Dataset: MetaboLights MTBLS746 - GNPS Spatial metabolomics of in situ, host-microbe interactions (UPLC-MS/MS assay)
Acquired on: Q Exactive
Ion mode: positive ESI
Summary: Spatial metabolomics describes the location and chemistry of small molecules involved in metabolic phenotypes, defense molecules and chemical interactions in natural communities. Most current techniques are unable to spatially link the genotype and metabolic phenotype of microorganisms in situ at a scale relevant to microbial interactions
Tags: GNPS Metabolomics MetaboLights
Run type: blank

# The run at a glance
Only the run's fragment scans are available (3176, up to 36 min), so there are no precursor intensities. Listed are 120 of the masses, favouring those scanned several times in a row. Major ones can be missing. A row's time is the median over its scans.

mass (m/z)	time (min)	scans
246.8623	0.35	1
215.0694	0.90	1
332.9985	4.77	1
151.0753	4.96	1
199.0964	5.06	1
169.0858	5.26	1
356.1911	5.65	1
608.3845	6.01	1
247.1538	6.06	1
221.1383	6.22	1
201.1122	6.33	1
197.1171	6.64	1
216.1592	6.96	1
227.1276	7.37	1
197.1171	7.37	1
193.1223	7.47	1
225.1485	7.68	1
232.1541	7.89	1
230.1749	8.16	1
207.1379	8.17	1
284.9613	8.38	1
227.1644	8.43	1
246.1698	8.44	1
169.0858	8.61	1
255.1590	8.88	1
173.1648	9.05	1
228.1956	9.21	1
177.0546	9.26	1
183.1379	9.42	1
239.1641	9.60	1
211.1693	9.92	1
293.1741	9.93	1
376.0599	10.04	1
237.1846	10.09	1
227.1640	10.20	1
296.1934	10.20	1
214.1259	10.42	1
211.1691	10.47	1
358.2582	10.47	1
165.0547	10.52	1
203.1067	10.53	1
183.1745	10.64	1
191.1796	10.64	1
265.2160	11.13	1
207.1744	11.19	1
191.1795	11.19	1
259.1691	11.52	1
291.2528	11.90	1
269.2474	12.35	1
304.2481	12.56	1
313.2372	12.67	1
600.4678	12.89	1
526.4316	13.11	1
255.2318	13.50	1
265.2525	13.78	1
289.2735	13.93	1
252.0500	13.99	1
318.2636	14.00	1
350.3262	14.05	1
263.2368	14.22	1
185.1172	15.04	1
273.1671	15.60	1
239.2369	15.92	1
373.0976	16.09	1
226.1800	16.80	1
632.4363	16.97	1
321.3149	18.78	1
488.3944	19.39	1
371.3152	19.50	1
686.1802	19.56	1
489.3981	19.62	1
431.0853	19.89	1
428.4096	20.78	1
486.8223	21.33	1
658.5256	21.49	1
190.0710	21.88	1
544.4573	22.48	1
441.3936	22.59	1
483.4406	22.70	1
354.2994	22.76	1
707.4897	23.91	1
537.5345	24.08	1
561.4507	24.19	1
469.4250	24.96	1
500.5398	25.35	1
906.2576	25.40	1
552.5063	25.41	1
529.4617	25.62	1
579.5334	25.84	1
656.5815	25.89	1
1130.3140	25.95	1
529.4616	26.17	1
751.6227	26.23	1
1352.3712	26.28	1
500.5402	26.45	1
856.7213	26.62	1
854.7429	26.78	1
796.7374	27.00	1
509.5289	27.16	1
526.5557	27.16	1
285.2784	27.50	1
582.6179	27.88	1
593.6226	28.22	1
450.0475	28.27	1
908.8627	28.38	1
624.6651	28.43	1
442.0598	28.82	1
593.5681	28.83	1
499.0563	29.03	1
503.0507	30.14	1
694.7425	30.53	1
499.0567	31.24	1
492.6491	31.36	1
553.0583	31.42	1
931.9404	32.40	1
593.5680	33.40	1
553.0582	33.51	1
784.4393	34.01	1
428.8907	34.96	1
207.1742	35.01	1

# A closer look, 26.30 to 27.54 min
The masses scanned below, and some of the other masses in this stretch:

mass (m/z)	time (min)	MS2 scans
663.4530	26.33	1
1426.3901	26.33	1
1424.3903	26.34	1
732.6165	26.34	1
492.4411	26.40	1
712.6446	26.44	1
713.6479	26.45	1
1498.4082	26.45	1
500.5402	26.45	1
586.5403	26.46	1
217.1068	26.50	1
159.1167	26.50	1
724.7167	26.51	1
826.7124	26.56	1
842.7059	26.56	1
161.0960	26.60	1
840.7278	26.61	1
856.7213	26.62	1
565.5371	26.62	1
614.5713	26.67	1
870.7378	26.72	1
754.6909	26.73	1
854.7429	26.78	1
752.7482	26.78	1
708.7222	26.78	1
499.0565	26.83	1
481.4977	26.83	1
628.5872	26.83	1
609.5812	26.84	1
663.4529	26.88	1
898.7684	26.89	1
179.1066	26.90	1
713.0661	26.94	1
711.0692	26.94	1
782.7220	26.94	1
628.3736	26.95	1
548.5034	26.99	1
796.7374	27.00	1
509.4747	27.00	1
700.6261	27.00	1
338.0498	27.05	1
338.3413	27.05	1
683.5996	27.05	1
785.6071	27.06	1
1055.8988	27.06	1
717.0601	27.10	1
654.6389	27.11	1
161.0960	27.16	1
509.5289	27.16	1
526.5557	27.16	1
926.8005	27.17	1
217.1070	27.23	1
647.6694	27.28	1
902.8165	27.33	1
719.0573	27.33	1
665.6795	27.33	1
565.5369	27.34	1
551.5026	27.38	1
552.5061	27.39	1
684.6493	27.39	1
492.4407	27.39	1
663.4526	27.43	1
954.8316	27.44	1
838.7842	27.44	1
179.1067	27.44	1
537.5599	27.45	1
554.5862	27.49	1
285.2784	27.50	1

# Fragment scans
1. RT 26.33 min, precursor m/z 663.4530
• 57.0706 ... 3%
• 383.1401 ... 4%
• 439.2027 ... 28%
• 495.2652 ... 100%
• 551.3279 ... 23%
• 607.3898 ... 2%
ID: [M+H]+ of Tris(2,4-di-tert-butylphenyl)phosphate (C42H63O4P); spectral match. CC(C)(C)c1ccc(OP(=O)(Oc2ccc(C(C)(C)C)cc2C(C)(C)C)Oc2ccc(C(C)(C)C)cc2C(C)(C)C)c(C(C)(C)C)c1.
Annotated peaks: 383.1401 C22H24O4P+; 439.2027 C26H32O4P+; 495.2652 C30H40O4P+; 551.3279 C34H48O4P+

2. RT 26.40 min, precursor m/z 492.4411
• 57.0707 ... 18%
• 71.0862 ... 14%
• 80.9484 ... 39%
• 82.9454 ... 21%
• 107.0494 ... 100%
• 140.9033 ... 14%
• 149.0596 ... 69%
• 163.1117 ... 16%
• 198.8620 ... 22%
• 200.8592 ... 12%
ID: C31H58NO3+; most likely C31H54O3 as [M+NH4]+. No structure assigned. Class: Fatty Acyls.
Annotated peaks: 57.0707 C4H9+; 71.0862 C5H11+; 107.0494 C7H7O+; 149.0596 C9H9O2+; 163.1117 C11H15O+
Chance of each structure for C31H54O3 [M+NH4]+: octadecyl 3-(3-tert-butyl-4-hydroxyphenyl)propanoate, CCCCCCCCCCCCCCCCCCOC(=O)CCc1ccc(O)c(C(C)(C)C)c1 (0.24); tetradecyl 3-(3,5-ditert-butyl-4-hydroxyphenyl)propanoate, CCCCCCCCCCCCCCOC(=O)CCc1cc(C(C)(C)C)c(O)c(C(C)(C)C)c1 (0.15); octadecan-2-yl 3-(3-tert-butyl-4-hydroxyphenyl)propanoate, CCCCCCCCCCCCCCCCC(C)OC(=O)CCc1ccc(O)c(C(C)(C)C)c1 (0.04); not listed (0.57)

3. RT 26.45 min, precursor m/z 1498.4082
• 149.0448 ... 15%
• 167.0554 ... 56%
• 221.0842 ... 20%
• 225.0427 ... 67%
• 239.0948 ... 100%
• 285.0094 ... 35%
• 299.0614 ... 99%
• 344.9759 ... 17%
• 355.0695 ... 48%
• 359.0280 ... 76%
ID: Reads as siloxane background ion.

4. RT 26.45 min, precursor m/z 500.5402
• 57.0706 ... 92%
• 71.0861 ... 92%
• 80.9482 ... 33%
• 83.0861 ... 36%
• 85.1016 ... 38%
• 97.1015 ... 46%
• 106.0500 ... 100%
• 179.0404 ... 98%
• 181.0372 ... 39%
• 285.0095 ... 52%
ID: Small ions: 106.0500 C3H8NO3+, 97.1015 C7H13+, 85.1016 C6H13+, 83.0861 C6H11+, 71.0861 C5H11+, 57.0706 C4H9+.

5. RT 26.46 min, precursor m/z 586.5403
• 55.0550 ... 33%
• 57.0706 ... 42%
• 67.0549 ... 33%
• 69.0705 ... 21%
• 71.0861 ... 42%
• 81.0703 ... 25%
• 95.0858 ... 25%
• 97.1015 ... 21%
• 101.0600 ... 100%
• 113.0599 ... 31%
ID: Tentative composition C35H72NO5+.
Annotated peaks: 55.0550 C4H7+; 57.0706 C4H9+; 67.0549 C5H7+; 69.0705 C5H9+; 71.0861 C5H11+; 81.0703 C6H9+; 95.0858 C7H11+; 97.1015 C7H13+; 101.0600 C5H9O2+; 113.0599 C6H9O2+

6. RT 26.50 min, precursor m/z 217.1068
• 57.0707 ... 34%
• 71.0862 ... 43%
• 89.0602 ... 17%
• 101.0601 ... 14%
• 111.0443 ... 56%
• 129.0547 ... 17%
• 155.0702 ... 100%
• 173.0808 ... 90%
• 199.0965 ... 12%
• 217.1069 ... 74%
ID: Tentatively Lactone G (AA-DEG), O=C1CCCCC(=O)OCCOCCO1 or a related isomer (C10H16O5, [M+H]+).
Annotated peaks: 57.0707 C4H9+; 71.0862 C5H11+; 89.0602 C4H9O2+; 101.0601 C5H9O2+; 111.0443 C6H7O2+; 129.0547 C6H9O3+ (C4H8O2 lost); 155.0702 C8H11O3+ (C2H6O2 lost); 173.0808 C8H13O4+ (C2H4O lost); 199.0965 C10H15O4+ (H2O lost); 217.1069 C10H17O5+ (precursor)
Chance of each structure for C10H16O5 [M+H]+: Lactone G (AA-DEG), O=C1CCCCC(=O)OCCOCCO1 (0.30); not listed (0.70)

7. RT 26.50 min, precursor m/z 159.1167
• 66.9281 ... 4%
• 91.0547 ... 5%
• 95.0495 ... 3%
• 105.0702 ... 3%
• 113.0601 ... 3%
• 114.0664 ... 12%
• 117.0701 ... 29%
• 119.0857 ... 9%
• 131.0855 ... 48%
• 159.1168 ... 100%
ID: Composition C12H15+; not identified further.
Annotated peaks: 91.0547 C7H7+ (C5H8 lost); 105.0702 C8H9+ (C4H6 lost); 117.0701 C9H9+ (C3H6 lost); 119.0857 C9H11+ (C3H4 lost); 131.0855 C10H11+ (C2H4 lost); 159.1168 C12H15+ (precursor)

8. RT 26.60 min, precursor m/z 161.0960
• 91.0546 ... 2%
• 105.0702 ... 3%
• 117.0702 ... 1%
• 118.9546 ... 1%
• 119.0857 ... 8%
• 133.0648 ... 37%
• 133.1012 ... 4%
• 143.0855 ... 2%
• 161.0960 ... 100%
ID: Composition C11H13O+; not identified further.
Annotated peaks: 91.0546 C7H7+ (C4H6O lost); 105.0702 C8H9+ (C3H4O lost); 119.0857 C9H11+ (C2H2O lost); 133.0648 C9H9O+ (C2H4 lost); 133.1012 C10H13+ (CO lost); 143.0855 C11H11+ (H2O lost); 161.0960 C11H13O+ (precursor)

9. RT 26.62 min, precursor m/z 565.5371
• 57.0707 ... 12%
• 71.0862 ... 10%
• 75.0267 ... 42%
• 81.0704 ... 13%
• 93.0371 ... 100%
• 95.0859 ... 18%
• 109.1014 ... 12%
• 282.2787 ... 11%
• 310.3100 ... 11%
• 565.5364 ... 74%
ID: Small ions: 109.1014 C8H13+, 95.0859 C7H11+, 81.0704 C6H9+, 71.0862 C5H11+, 57.0707 C4H9+. Ranked ion formulas (unconfirmed): C37H73OS+ 0.20.

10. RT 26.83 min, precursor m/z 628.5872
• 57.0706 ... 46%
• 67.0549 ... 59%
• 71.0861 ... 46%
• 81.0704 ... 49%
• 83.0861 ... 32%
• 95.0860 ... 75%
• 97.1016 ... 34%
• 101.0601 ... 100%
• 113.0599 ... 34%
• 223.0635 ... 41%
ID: Tentative composition C38H78NO5+.
Annotated peaks: 57.0706 C4H9+; 67.0549 C5H7+; 71.0861 C5H11+; 81.0704 C6H9+; 83.0861 C6H11+; 95.0860 C7H11+; 97.1016 C7H13+; 101.0601 C5H9O2+; 113.0599 C6H9O2+

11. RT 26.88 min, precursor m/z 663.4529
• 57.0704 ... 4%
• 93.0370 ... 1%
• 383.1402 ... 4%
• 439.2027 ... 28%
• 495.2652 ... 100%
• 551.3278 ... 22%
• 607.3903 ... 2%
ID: Level 2: Tris(2,4-di-tert-butylphenyl)phosphate | C42H63O4P | [M+H]+ | CC(C)(C)c1ccc(OP(=O)(Oc2ccc(C(C)(C)C)cc2C(C)(C)C)Oc2ccc(C(C)(C)C)cc2C(C)(C)C)c(C(C)(C)C)c1.
Annotated peaks: 383.1402 C22H24O4P+; 439.2027 C26H32O4P+; 495.2652 C30H40O4P+; 551.3278 C34H48O4P+; 607.3903 C38H56O4P+ (C4H8 lost)

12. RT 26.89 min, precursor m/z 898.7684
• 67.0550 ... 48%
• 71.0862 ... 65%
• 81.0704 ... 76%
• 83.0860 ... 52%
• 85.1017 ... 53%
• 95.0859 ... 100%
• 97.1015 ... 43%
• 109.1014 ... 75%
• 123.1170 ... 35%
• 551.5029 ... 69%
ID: C53H104NO9+; most likely C53H100O9 as [M+NH4]+. No structure assigned.
Annotated peaks: 67.0550 C5H7+; 71.0862 C5H11+; 81.0704 C6H9+; 83.0860 C6H11+; 85.1017 C6H13+; 95.0859 C7H11+; 97.1015 C7H13+; 109.1014 C8H13+; 123.1170 C9H15+; 551.5029 C35H67O4+

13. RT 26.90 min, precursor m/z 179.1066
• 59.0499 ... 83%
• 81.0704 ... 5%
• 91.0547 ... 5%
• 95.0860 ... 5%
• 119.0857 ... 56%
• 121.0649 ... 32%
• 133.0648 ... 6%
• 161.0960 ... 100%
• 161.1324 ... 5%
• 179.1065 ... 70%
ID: Composition C11H15O2+; not identified further.
Annotated peaks: 59.0499 C3H7O+; 81.0704 C6H9+ (C5H6O2 lost); 91.0547 C7H7+ (C4H8O2 lost); 95.0860 C7H11+ (C4H4O2 lost); 119.0857 C9H11+ (C2H4O2 lost); 121.0649 C8H9O+ (C3H6O lost); 133.0648 C9H9O+ (C2H6O lost); 161.0960 C11H13O+ (H2O lost); 179.1065 C11H15O2+ (precursor)

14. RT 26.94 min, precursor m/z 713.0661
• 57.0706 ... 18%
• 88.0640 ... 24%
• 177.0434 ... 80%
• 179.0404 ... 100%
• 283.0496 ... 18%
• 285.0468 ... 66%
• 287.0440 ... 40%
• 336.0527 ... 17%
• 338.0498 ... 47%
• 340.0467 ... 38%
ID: Small ions: 57.0706 C4H9+.

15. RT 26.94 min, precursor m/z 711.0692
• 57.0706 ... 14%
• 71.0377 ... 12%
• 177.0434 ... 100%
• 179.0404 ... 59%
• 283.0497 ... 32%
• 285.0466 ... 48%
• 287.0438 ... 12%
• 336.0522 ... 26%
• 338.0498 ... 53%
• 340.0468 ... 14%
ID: Small ions: 57.0706 C4H9+.

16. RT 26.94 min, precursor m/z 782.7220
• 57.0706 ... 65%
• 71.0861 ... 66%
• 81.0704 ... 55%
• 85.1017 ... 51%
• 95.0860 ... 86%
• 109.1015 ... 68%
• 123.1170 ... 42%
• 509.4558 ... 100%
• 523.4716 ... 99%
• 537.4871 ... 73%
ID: Lipid: TG 45:0 (C48H92O6, [M+NH4]+).
Annotated peaks: 57.0706 C4H9+; 71.0861 C5H11+; 81.0704 C6H9+; 85.1017 C6H13+; 95.0860 C7H11+; 109.1015 C8H13+; 123.1170 C9H15+; 509.4558 C32H61O4+; 523.4716 C33H63O4+; 537.4871 C34H65O4+

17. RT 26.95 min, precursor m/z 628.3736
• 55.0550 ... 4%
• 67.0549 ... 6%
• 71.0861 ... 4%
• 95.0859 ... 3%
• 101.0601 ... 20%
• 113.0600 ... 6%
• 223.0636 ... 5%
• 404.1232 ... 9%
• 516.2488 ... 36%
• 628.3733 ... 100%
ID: [M+H]+ of C38H49N3O5: Bemotrizinol, CCCCC(CC)COc1ccc(-c2nc(-c3ccc(OC)cc3)nc(-c3ccc(OCC(CC)CCCC)cc3O)n2)c(O)c1, or an isomer much like it. Class: Phenol ethers.
Annotated peaks: 55.0550 C4H7+; 67.0549 C5H7+; 71.0861 C5H11+; 95.0859 C7H11+; 101.0601 C5H9O2+; 113.0600 C6H9O2+; 223.0636 C14H9NO2+•; 516.2488 C30H34N3O5+; 628.3733 C38H50N3O5+ (precursor)
Chance of each structure for C38H49N3O5 [M+H]+: Bemotrizinol, CCCCC(CC)COc1ccc(-c2nc(-c3ccc(OC)cc3)nc(-c3ccc(OCC(CC)CCCC)cc3O)n2)c(O)c1 (0.46); CCCCC(CC)COc1cccc(-c2nc(-c3ccc(OC)cc3)nc(-c3cccc(OCC(CC)CCCC)c3O)n2)c1O (0.04); CCCCC(CC)COc1cc(O)cc(-c2nc(-c3ccc(OC)cc3)nc(-c3ccc(OCC(CC)CCCC)cc3O)n2)c1 (0.03); not listed (0.47)

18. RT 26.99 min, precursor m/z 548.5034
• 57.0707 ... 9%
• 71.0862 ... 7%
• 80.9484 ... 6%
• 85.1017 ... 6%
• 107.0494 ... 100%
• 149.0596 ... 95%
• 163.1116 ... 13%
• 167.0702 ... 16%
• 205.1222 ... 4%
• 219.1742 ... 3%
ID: [M+NH4]+ of C35H62O3; probably Irganox 1076, CCCCCCCCCCCCCCCCCCOC(=O)CCc1cc(C(C)(C)C)c(O)c(C(C)(C)C)c1 or a near isomer.
Annotated peaks: 57.0707 C4H9+; 71.0862 C5H11+; 85.1017 C6H13+; 107.0494 C7H7O+; 149.0596 C9H9O2+; 163.1116 C11H15O+; 167.0702 C9H11O3+; 205.1222 C13H17O2+

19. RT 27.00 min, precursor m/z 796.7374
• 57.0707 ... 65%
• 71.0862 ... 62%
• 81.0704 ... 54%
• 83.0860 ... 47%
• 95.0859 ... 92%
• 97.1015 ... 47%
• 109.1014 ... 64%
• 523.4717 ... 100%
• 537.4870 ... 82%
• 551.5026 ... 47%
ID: Lipid: TG 46:0 (C49H94O6, [M+NH4]+).
Annotated peaks: 57.0707 C4H9+; 71.0862 C5H11+; 81.0704 C6H9+; 83.0860 C6H11+; 95.0859 C7H11+; 97.1015 C7H13+; 109.1014 C8H13+; 523.4717 C33H63O4+; 537.4870 C34H65O4+; 551.5026 C35H67O4+

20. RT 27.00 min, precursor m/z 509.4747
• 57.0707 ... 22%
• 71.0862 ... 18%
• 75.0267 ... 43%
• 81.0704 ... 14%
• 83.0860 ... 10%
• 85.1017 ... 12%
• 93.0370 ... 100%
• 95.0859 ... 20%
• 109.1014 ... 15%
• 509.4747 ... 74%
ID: Ranked ion formulas (unconfirmed): C33H65OS+ 0.74. The first would be C33H64OS as [M+H]+. If C33H65OS+: fragments: 109.1014 C8H13+, 95.0859 C7H11+, 93.0370 C3H9OS+, 85.1017 C6H13+, 83.0860 C6H11+, 81.0704 C6H9+, 75.0267 C3H7S+, 71.0862 C5H11+, 57.0707 C4H9+.

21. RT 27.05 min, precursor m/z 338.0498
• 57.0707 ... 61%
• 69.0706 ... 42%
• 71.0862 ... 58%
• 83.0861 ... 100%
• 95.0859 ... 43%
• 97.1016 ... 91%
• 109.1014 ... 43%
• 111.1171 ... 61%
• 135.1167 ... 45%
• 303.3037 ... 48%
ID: Small ions: 135.1167 C10H15+, 111.1171 C8H15+, 109.1014 C8H13+, 97.1016 C7H13+, 95.0859 C7H11+, 83.0861 C6H11+, 71.0862 C5H11+, 69.0706 C5H9+, 57.0707 C4H9+.

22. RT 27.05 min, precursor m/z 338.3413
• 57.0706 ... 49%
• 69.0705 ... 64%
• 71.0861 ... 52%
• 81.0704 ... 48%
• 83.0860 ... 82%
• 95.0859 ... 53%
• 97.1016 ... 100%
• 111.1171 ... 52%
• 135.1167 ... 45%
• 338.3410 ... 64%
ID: C22H44NO+; most likely C22H43NO as [M+H]+. No structure assigned. Class: Fatty Acyls.
Annotated peaks: 57.0706 C4H9+; 69.0705 C5H9+; 71.0861 C5H11+; 81.0704 C6H9+; 83.0860 C6H11+; 95.0859 C7H11+; 97.1016 C7H13+; 111.1171 C8H15+; 135.1167 C10H15+; 338.3410 C22H44NO+ (precursor)

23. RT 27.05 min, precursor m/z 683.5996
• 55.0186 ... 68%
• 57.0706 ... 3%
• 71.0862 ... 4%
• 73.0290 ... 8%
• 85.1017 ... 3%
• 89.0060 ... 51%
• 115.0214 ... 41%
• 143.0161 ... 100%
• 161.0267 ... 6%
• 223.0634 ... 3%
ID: Small ions: 73.0290 C3H5O2+, 55.0186 C3H3O+.

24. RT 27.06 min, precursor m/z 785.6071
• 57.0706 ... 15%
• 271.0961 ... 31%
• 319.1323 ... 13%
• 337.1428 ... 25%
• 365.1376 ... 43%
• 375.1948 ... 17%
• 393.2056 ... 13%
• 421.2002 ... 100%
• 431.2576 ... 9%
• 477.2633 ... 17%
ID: Small ions: 57.0706 C4H9+.

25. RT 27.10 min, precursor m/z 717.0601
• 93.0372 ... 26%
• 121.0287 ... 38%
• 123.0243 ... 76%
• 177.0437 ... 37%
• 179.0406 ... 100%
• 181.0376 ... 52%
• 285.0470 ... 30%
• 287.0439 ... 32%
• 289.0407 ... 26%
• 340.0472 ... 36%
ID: Unassigned.

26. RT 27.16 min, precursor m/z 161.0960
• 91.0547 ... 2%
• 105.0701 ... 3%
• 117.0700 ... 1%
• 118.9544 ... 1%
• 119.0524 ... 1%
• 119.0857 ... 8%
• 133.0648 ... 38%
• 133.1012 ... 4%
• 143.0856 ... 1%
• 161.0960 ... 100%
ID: Composition C11H13O+; not identified further.
Annotated peaks: 91.0547 C7H7+ (C4H6O lost); 105.0701 C8H9+ (C3H4O lost); 119.0857 C9H11+ (C2H2O lost); 133.0648 C9H9O+ (C2H4 lost); 133.1012 C10H13+ (CO lost); 161.0960 C11H13O+ (precursor)

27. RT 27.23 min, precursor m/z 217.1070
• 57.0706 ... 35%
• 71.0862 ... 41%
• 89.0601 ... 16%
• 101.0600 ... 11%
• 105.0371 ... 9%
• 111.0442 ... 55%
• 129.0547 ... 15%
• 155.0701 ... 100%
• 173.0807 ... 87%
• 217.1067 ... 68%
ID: Composition C10H17O5+; not identified further.
Annotated peaks: 57.0706 C4H9+; 71.0862 C5H11+; 89.0601 C4H9O2+; 101.0600 C5H9O2+; 111.0442 C6H7O2+; 129.0547 C6H9O3+ (C4H8O2 lost); 155.0701 C8H11O3+ (C2H6O2 lost); 173.0807 C8H13O4+ (C2H4O lost); 217.1067 C10H17O5+ (precursor)

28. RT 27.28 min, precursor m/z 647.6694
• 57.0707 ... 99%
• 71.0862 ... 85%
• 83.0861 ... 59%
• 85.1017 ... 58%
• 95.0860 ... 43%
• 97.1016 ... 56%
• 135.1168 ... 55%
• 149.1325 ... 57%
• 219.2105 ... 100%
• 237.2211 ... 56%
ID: Tentative composition C44H87O2+.
Annotated peaks: 57.0707 C4H9+; 71.0862 C5H11+; 83.0861 C6H11+; 85.1017 C6H13+; 95.0860 C7H11+; 97.1016 C7H13+; 135.1168 C10H15+; 149.1325 C11H17+; 219.2105 C16H27+; 237.2211 C16H29O+
Chance of each structure for C44H86O2 [M+H]+: octacosyl (Z)-hexadec-9-enoate, CCCCCCC=CCCCCCCCC(=O)OCCCCCCCCCCCCCCCCCCCCCCCCCCCC (0.17); 25-methylheptacosyl (Z)-hexadec-9-enoate, CCCCCCC=CCCCCCCCC(=O)OCCCCCCCCCCCCCCCCCCCCCCCCC(C)CC (0.11); 26-methylheptacosyl (Z)-hexadec-9-enoate, CCCCCCC=CCCCCCCCC(=O)OCCCCCCCCCCCCCCCCCCCCCCCCCC(C)C (0.04); not listed (0.68)

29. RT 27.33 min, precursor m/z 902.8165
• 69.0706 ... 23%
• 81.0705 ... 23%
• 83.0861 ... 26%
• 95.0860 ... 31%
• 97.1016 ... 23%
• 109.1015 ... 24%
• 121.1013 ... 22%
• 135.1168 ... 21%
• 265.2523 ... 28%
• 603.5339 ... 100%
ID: Level 3: TG 54:3 | C57H104O6 | [M+NH4]+.
Annotated peaks: 69.0706 C5H9+; 81.0705 C6H9+; 83.0861 C6H11+; 95.0860 C7H11+; 97.1016 C7H13+; 109.1015 C8H13+; 121.1013 C9H13+; 135.1168 C10H15+; 265.2523 C18H33O+; 603.5339 C39H71O4+

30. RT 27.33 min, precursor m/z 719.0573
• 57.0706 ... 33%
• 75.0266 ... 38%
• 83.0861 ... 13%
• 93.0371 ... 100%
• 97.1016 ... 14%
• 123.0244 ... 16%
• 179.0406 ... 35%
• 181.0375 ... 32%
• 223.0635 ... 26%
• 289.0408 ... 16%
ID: Small ions: 97.1016 C7H13+, 83.0861 C6H11+, 57.0706 C4H9+.

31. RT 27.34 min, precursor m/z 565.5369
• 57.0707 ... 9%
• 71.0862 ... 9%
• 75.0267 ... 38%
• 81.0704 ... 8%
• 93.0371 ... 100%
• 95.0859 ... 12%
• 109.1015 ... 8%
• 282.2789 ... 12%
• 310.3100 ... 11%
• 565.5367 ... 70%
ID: Small ions: 109.1015 C8H13+, 95.0859 C7H11+, 81.0704 C6H9+, 71.0862 C5H11+, 57.0707 C4H9+. Ranked ion formulas (unconfirmed): C37H73OS+ 0.40.

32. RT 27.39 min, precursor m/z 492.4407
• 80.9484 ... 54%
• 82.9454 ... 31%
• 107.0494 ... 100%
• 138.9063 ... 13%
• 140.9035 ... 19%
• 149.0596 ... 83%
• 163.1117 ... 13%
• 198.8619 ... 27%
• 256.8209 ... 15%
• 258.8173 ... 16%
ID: C31H58NO3+; most likely C31H54O3 as [M+NH4]+. No structure assigned.
Annotated peaks: 107.0494 C7H7O+; 149.0596 C9H9O2+; 163.1117 C11H15O+
Chance of each structure for C31H54O3 [M+NH4]+: octadecyl 3-(3-tert-butyl-4-hydroxyphenyl)propanoate, CCCCCCCCCCCCCCCCCCOC(=O)CCc1ccc(O)c(C(C)(C)C)c1 (0.24); tetradecyl 3-(3,5-ditert-butyl-4-hydroxyphenyl)propanoate, CCCCCCCCCCCCCCOC(=O)CCc1cc(C(C)(C)C)c(O)c(C(C)(C)C)c1 (0.15); octadecan-2-yl 3-(3-tert-butyl-4-hydroxyphenyl)propanoate, CCCCCCCCCCCCCCCCC(C)OC(=O)CCc1ccc(O)c(C(C)(C)C)c1 (0.04); not listed (0.57)

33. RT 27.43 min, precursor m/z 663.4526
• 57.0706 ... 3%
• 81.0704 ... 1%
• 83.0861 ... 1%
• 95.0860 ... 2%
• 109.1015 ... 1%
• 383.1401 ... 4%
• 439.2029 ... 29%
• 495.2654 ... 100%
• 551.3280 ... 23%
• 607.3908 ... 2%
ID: Putatively Tris(2,4-di-tert-butylphenyl)phosphate (C42H63O4P, [M+H]+): CC(C)(C)c1ccc(OP(=O)(Oc2ccc(C(C)(C)C)cc2C(C)(C)C)Oc2ccc(C(C)(C)C)cc2C(C)(C)C)c(C(C)(C)C)c1.
Annotated peaks: 383.1401 C22H24O4P+; 439.2029 C26H32O4P+; 495.2654 C30H40O4P+; 551.3280 C34H48O4P+; 607.3908 C38H56O4P+ (C4H8 lost)

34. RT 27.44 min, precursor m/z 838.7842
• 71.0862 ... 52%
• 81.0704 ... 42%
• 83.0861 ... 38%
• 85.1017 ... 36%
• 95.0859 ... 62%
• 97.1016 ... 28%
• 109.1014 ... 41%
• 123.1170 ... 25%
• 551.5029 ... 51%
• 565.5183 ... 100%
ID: triacylglycerol; TG 49:0; C52H100O6; [M+NH4]+.
Annotated peaks: 71.0862 C5H11+; 81.0704 C6H9+; 83.0861 C6H11+; 85.1017 C6H13+; 95.0859 C7H11+; 97.1016 C7H13+; 109.1014 C8H13+; 123.1170 C9H15+; 551.5029 C35H67O4+; 565.5183 C36H69O4+

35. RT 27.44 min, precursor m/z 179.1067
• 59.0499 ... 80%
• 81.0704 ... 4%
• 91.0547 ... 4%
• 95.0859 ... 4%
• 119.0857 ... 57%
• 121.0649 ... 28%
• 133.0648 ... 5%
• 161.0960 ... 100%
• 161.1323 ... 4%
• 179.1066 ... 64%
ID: C11H15O2+; most likely C11H14O2 as [M+H]+. No structure assigned.
Annotated peaks: 59.0499 C3H7O+; 81.0704 C6H9+ (C5H6O2 lost); 91.0547 C7H7+ (C4H8O2 lost); 119.0857 C9H11+ (C2H4O2 lost); 121.0649 C8H9O+ (C3H6O lost); 133.0648 C9H9O+ (C2H6O lost); 161.0960 C11H13O+ (H2O lost); 179.1066 C11H15O2+ (precursor)
Chance of each structure for C11H14O2 [M+H]+: 1-[4-(2-hydroxypropan-2-yl)phenyl]ethanone, CC(=O)c1ccc(C(C)(C)O)cc1 (0.31); 1-[3-(2-hydroxypropan-2-yl)phenyl]ethanone, CC(=O)c1cccc(C(C)(C)O)c1 (0.08); not listed (0.61)

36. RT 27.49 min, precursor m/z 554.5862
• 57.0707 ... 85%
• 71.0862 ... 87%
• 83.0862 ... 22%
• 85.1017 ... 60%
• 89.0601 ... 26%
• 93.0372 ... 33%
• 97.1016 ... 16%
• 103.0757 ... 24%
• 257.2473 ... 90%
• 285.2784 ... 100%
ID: C36H76NO2+; most likely C36H72O2 as [M+NH4]+. No structure assigned.
Annotated peaks: 57.0707 C4H9+; 71.0862 C5H11+; 83.0862 C6H11+; 85.1017 C6H13+; 97.1016 C7H13+; 103.0757 C5H11O2+; 257.2473 C16H33O2+; 285.2784 C18H37O2+

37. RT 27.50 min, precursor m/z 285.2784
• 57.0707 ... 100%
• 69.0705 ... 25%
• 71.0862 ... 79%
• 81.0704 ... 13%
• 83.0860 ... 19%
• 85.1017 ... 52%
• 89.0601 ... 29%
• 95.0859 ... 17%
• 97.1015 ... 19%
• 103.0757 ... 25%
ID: Composition C18H37O2+; not identified further.
Annotated peaks: 57.0707 C4H9+; 69.0705 C5H9+; 71.0862 C5H11+; 81.0704 C6H9+; 83.0860 C6H11+; 85.1017 C6H13+; 95.0859 C7H11+; 97.1015 C7H13+; 103.0757 C5H11O2+

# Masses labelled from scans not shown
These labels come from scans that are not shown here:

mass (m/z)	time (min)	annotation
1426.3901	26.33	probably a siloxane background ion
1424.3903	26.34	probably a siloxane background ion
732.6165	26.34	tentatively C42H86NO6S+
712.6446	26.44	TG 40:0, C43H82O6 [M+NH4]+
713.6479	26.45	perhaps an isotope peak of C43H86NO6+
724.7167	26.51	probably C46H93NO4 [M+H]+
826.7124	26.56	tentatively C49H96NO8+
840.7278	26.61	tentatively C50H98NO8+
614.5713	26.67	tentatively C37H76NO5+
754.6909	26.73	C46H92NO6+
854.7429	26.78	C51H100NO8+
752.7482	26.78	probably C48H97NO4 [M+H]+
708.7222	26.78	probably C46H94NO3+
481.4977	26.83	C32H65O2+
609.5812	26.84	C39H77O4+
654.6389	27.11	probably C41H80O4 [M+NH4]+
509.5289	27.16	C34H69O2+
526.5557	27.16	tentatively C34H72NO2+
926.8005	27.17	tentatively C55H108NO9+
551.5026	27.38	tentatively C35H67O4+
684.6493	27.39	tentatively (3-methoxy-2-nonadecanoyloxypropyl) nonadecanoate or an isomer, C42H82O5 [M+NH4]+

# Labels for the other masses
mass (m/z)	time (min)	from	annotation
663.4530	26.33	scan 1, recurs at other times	putatively Tris(2,4-di-tert-butylphenyl)phosphate, C42H63O4P [M+H]+, usually a lab contaminant (perhaps background, or a peak's tail)
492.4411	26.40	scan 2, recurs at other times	probably C31H54O3 [M+NH4]+ (perhaps background, or a peak's tail)
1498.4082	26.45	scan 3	probably a siloxane background ion
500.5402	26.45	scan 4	unlabelled
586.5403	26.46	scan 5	tentatively C35H72NO5+
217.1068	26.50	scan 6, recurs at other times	tentatively Lactone G (AA-DEG) or an isomer, C10H16O5 [M+H]+, usually a lab contaminant (perhaps background, or a peak's tail)
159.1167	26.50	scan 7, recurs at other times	C12H15+ (perhaps background, or a peak's tail)
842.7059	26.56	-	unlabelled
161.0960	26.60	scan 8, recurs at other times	C11H13O+ (perhaps background, or a peak's tail)
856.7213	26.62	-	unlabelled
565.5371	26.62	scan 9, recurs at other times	unlabelled (perhaps background, or a peak's tail)
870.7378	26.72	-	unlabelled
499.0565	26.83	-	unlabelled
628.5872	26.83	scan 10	tentatively C38H78NO5+
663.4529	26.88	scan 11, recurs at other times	putatively Tris(2,4-di-tert-butylphenyl)phosphate, C42H63O4P [M+H]+, usually a lab contaminant (perhaps background, or a peak's tail)
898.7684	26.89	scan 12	probably C53H100O9 [M+NH4]+
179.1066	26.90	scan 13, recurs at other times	C11H15O2+ (perhaps background, or a peak's tail)
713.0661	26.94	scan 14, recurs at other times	unlabelled (perhaps background, or a peak's tail)
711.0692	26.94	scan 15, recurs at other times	unlabelled (perhaps background, or a peak's tail)
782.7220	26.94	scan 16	TG 45:0, C48H92O6 [M+NH4]+
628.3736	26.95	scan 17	Bemotrizinol or an isomer, C38H49N3O5 [M+H]+, usually a lab contaminant
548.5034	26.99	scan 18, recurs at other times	likely Irganox 1076 or an isomer, C35H62O3 [M+NH4]+, usually a lab contaminant (perhaps background, or a peak's tail)
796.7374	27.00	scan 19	TG 46:0, C49H94O6 [M+NH4]+
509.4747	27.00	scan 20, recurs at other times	unlabelled (perhaps background, or a peak's tail)
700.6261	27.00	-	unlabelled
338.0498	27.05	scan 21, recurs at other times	unlabelled (perhaps background, or a peak's tail)
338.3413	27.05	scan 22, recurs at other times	probably C22H43NO [M+H]+ (perhaps background, or a peak's tail)
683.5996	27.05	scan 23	unlabelled
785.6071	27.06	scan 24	unlabelled
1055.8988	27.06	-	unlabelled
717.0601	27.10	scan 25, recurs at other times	unlabelled (perhaps background, or a peak's tail)
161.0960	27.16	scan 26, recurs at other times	C11H13O+ (perhaps background, or a peak's tail)
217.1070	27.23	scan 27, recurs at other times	C10H17O5+ (perhaps background, or a peak's tail)
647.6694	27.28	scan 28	tentatively C44H87O2+
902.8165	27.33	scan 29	TG 54:3, C57H104O6 [M+NH4]+
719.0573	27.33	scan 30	unlabelled
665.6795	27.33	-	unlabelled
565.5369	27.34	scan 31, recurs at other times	unlabelled (perhaps background, or a peak's tail)
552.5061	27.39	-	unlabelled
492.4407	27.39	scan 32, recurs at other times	probably C31H54O3 [M+NH4]+ (perhaps background, or a peak's tail)
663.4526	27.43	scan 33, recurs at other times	putatively Tris(2,4-di-tert-butylphenyl)phosphate, C42H63O4P [M+H]+, usually a lab contaminant (perhaps background, or a peak's tail)
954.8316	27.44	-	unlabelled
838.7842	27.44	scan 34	TG 49:0, C52H100O6 [M+NH4]+
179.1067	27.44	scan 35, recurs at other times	probably C11H14O2 [M+H]+ (perhaps background, or a peak's tail)
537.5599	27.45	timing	probably [M+H]+ of the molecule that gives 554.5862 (C36H72O2)
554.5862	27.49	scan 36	probably C36H72O2 [M+NH4]+
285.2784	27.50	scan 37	C18H37O2+

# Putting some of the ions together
- At 27.49 min, 2 masses probably come from one molecule, C36H72O2: 554.5862 [M+NH4]+ and 537.5599 [M+H]+.